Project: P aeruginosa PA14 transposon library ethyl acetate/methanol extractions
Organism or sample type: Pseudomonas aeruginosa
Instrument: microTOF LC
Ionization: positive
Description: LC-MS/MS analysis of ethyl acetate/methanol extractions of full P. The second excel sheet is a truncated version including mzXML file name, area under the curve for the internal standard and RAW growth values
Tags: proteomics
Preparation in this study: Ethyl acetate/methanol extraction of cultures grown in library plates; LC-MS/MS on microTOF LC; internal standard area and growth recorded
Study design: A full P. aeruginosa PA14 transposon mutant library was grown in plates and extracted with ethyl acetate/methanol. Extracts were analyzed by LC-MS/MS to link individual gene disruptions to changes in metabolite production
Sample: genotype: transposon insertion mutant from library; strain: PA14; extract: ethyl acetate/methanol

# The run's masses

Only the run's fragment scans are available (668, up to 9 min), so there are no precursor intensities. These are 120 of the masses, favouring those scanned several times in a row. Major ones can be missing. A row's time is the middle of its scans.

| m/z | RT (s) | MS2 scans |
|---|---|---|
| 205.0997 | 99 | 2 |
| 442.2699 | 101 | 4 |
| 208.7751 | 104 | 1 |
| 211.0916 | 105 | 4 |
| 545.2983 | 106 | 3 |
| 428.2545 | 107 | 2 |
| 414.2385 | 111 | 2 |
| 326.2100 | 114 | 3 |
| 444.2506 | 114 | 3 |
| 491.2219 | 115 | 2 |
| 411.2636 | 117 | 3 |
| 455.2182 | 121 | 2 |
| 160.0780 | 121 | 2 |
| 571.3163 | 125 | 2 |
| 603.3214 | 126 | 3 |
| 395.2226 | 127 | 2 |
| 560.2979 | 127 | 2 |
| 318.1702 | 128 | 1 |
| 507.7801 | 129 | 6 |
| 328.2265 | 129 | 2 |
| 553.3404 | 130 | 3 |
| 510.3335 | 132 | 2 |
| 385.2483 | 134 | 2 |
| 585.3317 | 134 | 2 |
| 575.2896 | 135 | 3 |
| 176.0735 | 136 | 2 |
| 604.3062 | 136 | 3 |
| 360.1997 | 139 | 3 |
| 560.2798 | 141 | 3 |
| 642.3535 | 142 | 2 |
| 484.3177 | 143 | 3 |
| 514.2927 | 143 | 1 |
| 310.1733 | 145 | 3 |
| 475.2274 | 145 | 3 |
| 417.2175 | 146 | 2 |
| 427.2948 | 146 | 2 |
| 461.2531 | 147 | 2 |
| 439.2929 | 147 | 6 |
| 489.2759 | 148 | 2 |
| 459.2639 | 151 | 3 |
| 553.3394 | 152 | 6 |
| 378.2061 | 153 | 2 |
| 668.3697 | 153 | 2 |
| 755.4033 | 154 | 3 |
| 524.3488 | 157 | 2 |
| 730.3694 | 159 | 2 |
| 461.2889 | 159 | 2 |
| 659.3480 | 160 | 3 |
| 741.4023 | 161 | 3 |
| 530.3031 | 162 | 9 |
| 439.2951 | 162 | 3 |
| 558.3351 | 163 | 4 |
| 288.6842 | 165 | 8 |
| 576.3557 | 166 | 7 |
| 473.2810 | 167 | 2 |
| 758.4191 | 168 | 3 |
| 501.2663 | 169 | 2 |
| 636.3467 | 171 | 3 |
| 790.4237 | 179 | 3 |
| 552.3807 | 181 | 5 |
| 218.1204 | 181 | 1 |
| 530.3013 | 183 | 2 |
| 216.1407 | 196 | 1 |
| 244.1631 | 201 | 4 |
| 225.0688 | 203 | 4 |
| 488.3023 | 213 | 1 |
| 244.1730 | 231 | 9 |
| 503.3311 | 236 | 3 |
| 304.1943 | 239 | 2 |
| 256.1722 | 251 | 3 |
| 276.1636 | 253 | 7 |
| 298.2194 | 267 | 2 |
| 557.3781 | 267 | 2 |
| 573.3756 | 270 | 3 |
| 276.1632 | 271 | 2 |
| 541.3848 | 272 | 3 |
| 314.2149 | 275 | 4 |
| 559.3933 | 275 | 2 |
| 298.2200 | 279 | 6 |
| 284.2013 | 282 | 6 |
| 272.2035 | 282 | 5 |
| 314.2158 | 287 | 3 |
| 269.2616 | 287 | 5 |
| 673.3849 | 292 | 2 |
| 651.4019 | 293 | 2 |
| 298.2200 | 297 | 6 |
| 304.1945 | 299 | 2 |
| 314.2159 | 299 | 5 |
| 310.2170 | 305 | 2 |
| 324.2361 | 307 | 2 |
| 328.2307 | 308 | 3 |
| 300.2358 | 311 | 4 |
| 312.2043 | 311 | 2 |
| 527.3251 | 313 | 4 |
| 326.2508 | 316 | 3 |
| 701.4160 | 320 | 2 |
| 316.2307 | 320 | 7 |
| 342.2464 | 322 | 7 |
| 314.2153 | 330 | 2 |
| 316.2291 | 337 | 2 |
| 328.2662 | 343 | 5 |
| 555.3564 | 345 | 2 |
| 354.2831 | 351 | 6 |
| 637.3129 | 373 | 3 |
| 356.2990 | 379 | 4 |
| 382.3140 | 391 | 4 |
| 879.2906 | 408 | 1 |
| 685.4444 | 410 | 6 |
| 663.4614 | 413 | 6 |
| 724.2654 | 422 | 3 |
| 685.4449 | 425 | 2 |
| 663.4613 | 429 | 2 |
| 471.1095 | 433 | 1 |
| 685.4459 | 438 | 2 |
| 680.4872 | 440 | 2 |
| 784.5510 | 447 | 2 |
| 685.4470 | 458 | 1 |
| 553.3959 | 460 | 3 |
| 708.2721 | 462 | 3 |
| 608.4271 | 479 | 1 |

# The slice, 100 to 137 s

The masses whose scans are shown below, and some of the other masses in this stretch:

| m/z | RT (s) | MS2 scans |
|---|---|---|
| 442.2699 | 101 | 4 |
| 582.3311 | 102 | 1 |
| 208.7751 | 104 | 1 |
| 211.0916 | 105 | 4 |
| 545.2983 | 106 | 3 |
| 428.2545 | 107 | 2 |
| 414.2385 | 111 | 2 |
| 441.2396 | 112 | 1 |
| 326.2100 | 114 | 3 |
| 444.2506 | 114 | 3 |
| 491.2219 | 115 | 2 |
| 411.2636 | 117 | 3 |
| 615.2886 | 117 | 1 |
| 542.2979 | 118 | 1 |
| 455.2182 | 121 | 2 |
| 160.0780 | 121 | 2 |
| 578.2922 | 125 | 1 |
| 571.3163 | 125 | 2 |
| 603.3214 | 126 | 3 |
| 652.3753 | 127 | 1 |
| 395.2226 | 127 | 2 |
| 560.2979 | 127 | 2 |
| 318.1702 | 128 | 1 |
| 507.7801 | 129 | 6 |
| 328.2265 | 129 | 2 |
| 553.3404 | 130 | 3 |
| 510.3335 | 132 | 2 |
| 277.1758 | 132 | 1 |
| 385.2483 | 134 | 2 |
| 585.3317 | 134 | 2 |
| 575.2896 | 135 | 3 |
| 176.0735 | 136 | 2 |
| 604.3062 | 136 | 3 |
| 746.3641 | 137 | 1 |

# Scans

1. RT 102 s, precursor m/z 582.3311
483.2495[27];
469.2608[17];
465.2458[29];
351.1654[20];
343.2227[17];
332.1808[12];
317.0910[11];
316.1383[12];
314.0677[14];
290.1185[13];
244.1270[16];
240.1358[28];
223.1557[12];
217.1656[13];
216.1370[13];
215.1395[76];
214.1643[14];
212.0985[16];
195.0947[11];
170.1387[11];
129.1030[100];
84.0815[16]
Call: Ion C26H44N7O8+, likely [M+H]+ of C26H43N7O8; structure open. A better scan would help confirm this.
Candidates for C26H43N7O8 [M+H]+, with the chance of each:
  CC(C)C(NC(=O)C1CCCN1C(=O)C(CCCCN)NC(=O)C(CCC(N)=O)NC(=O)C1CCC(=O)N1)C(=O)O (in silico) 0.14
  something else 0.86

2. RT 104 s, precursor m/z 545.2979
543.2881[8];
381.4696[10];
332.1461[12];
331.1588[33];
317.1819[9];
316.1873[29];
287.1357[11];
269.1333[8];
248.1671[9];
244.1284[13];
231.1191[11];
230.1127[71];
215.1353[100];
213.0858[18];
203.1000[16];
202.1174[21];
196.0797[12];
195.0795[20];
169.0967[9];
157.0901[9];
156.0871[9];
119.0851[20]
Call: Ion C23H41N6O9+, likely [M+H]+ of C23H40N6O9; structure open. A better scan would help confirm this.
Candidates for C23H40N6O9 [M+H]+, with the chance of each:
  CC(C)C(NC(=O)C1CCCN1C(=O)C(NC(=O)C(CCC(N)=O)NC(=O)C(N)C(C)O)C(C)O)C(=O)O (in silico) 0.18
  something else 0.82

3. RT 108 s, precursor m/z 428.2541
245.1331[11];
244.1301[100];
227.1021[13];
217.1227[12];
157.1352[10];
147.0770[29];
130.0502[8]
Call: Ion C19H34N5O6+, likely [M+H]+ of C19H33N5O6; structure open. A better scan would help confirm this.
Candidates for C19H33N5O6 [M+H]+, with the chance of each:
  CCC(C)C(NC(=O)C(C)N)C(=O)N1CCCC1C(=O)NC(CCC(N)=O)C(=O)O (in silico) 0.11
  CC(C)CC(NC(=O)C(C)N)C(=O)N1CCCC1C(=O)NC(CCC(N)=O)C(=O)O (in silico) 0.07
  something else 0.82

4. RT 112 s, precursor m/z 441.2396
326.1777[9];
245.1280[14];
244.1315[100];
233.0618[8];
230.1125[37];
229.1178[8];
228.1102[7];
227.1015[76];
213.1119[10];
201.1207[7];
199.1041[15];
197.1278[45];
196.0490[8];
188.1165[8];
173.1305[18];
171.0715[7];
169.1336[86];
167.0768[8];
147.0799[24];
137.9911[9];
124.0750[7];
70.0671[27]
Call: Ion formula probably C20H33N4O7+. A better scan would help confirm this.

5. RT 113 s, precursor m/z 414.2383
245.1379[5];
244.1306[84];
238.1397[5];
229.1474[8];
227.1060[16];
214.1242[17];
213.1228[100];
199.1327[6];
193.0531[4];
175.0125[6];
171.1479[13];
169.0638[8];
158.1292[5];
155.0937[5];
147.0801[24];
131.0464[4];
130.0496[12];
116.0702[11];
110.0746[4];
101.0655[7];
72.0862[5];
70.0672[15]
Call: Ion formula probably C18H32N5O6+. A better scan would help confirm this.

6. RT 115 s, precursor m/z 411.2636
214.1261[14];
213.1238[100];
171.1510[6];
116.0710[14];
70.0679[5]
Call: Likely CC(C)C(N)C(=O)NC(C(=O)N1CCCC1C(=O)N1CCCC1C(=O)O)C(C)C or a close isomer (C20H34N4O5, [M+H]+).

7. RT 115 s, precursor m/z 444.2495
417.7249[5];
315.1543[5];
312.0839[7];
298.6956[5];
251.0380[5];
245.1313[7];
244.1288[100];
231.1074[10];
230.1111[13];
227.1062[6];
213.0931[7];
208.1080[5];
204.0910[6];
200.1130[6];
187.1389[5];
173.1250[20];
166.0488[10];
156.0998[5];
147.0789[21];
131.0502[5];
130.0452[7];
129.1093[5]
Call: Ion C19H34N5O7+, likely [M+H]+ of C19H33N5O7; structure open. A better scan would help confirm this.
Candidates for C19H33N5O7 [M+H]+, with the chance of each:
  CC(C)C(NC(=O)C(N)C(C)O)C(=O)N1CCCC1C(=O)NC(CCC(N)=O)C(=O)O (in silico) 0.06
  CCC(C)C(NC(=O)C(N)CO)C(=O)N1CCCC1C(=O)NC(CCC(N)=O)C(=O)O (in silico) 0.04
  something else 0.90

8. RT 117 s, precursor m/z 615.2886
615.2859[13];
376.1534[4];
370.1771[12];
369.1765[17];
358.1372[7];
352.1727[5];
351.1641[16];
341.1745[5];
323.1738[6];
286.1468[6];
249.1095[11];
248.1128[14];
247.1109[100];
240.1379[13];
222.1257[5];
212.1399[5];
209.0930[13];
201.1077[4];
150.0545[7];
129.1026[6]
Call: Ion C26H43N6O9S+, likely [M+H]+ of C26H42N6O9S; structure open.
Candidates for C26H42N6O9S [M+H]+, with the chance of each:
  CSCCC(NC(=O)C1CCCN1C(=O)C(CCC(=O)O)NC(=O)C(CCCCN)NC(=O)C1CCC(=O)N1)C(=O)O (in silico) 0.23
  something else 0.77

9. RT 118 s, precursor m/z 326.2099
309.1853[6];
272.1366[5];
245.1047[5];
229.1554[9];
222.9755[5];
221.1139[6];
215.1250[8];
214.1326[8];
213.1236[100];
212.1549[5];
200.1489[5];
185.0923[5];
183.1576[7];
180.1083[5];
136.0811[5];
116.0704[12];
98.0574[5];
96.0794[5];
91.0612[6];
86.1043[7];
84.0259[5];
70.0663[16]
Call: Ion formula probably C16H28N3O4+.
Candidates for C16H27N3O4 [M+H]+, with the chance of each:
  Ile-Pro-Pro, CCC(C)C(N)C(=O)N1CCCC1C(=O)N1CCCC1C(=O)O 0.38
  Leu-Pro-Pro, CC(C)CC(N)C(=O)N1CCCC1C(=O)N1CCCC1C(=O)O 0.14
  something else 0.48

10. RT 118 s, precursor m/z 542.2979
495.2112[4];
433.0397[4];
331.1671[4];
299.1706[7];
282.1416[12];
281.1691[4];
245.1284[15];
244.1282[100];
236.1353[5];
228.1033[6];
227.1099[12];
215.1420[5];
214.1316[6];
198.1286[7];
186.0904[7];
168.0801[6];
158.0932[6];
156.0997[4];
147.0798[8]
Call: Ion C23H40N7O8+, likely [M+H]+ of C23H39N7O8; structure open. A better scan would help confirm this.

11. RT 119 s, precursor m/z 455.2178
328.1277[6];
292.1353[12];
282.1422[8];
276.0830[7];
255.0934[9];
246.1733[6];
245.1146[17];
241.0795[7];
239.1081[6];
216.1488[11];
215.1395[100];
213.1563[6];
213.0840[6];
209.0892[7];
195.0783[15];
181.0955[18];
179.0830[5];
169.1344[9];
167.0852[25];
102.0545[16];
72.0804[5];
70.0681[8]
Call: Ion C20H31N4O8+, likely [M+H]+ of C20H30N4O8; structure open. A better scan would help confirm this.
Candidates for C20H30N4O8 [M+H]+, with the chance of each:
  CC(C)C(NC(=O)C1CCCN1C(=O)C(CCC(=O)O)NC(=O)C1CCC(=O)N1)C(=O)O (in silico) 0.13
  something else 0.87

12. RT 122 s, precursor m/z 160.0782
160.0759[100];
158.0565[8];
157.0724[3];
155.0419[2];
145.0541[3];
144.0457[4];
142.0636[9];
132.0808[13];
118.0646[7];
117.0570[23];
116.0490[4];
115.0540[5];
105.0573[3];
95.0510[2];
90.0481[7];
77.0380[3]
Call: Ion C10H10NO+, likely [M+H]+ of C10H9NO; structure open.
Candidates for C10H9NO [M+H]+, with the chance of each:
  1-methyl-2-quinolinone, Cn1c(=O)ccc2ccccc21 0.10
  something else 0.90

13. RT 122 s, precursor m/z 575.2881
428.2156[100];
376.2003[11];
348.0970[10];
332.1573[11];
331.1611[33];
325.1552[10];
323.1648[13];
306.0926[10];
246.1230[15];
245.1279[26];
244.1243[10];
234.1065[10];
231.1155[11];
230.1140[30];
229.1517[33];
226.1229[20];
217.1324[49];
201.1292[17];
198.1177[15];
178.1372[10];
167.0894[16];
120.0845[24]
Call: Likely NC(=O)CCC(NC(=O)C1CCCN1C(=O)C1CCCN1C(=O)C(N)Cc1ccccc1)C(=O)NC(CO)C(=O)O or a close isomer (C27H38N6O8, [M+H]+). Likely class: Polypeptides. A better scan would help confirm this.

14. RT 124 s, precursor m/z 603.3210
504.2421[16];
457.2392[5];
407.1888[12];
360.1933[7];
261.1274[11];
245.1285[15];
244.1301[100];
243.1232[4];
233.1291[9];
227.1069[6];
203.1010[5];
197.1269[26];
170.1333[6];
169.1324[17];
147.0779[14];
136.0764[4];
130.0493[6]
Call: Likely CC(C)C(N)C(=O)N1CCCC1C(=O)NC(Cc1ccc(O)cc1)C(=O)N1CCCC1C(=O)NC(CCC(N)=O)C(=O)O or a close isomer (C29H42N6O8, [M+H]+). Likely class: Polypeptides.

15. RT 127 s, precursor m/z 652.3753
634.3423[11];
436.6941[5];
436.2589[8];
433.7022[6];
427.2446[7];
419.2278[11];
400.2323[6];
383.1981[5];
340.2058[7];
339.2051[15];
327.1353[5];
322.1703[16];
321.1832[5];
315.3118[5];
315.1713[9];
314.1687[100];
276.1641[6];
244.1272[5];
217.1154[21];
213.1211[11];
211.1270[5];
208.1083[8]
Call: Ion formula probably C30H50N7O9+. A better scan would help confirm this.

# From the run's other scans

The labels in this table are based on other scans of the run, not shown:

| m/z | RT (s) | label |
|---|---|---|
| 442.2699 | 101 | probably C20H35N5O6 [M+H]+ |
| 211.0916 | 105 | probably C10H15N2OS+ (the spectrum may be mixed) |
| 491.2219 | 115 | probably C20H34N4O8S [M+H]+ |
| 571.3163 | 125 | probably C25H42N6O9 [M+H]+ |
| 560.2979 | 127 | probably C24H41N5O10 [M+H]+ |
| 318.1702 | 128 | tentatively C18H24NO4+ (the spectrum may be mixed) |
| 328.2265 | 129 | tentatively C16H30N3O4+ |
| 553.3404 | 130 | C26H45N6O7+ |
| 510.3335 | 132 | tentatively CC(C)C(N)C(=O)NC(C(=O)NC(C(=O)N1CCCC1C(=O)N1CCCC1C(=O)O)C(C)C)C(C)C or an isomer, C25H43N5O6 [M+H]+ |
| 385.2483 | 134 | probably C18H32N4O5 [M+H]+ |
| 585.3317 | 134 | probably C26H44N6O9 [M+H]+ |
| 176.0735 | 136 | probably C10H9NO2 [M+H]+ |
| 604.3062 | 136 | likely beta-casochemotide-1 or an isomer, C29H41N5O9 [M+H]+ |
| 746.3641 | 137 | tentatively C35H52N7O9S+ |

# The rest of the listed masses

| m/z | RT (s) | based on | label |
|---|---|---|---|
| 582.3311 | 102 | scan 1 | probably C26H43N7O8 [M+H]+ |
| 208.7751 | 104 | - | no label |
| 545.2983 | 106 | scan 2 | probably C23H40N6O9 [M+H]+ |
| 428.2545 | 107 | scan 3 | probably C19H33N5O6 [M+H]+ |
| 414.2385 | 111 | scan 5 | tentatively C18H32N5O6+ |
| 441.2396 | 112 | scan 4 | tentatively C20H33N4O7+ |
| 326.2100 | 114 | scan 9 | tentatively C16H28N3O4+ |
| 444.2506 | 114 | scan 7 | probably C19H33N5O7 [M+H]+ |
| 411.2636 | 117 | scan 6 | likely CC(C)C(N)C(=O)NC(C(=O)N1CCCC1C(=O)N1CCCC1C(=O)O)C(C)C or an isomer, C20H34N4O5 [M+H]+ |
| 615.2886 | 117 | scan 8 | probably C26H42N6O9S [M+H]+ |
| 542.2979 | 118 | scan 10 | probably C23H39N7O8 [M+H]+ |
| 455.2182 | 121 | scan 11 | probably C20H30N4O8 [M+H]+ |
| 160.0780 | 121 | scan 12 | probably C10H9NO [M+H]+ |
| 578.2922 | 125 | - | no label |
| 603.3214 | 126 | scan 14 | likely CC(C)C(N)C(=O)N1CCCC1C(=O)NC(Cc1ccc(O)cc1)C(=O)N1CCCC1C(=O)NC(CCC(N)=O)C(=O)O or an isomer, C29H42N6O8 [M+H]+ |
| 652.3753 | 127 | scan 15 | tentatively C30H50N7O9+ |
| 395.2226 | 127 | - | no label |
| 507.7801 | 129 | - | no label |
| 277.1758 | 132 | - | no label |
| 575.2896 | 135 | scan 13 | likely NC(=O)CCC(NC(=O)C1CCCN1C(=O)C1CCCN1C(=O)C(N)Cc1ccccc1)C(=O)NC(CO)C(=O)O or an isomer, C27H38N6O8 [M+H]+ |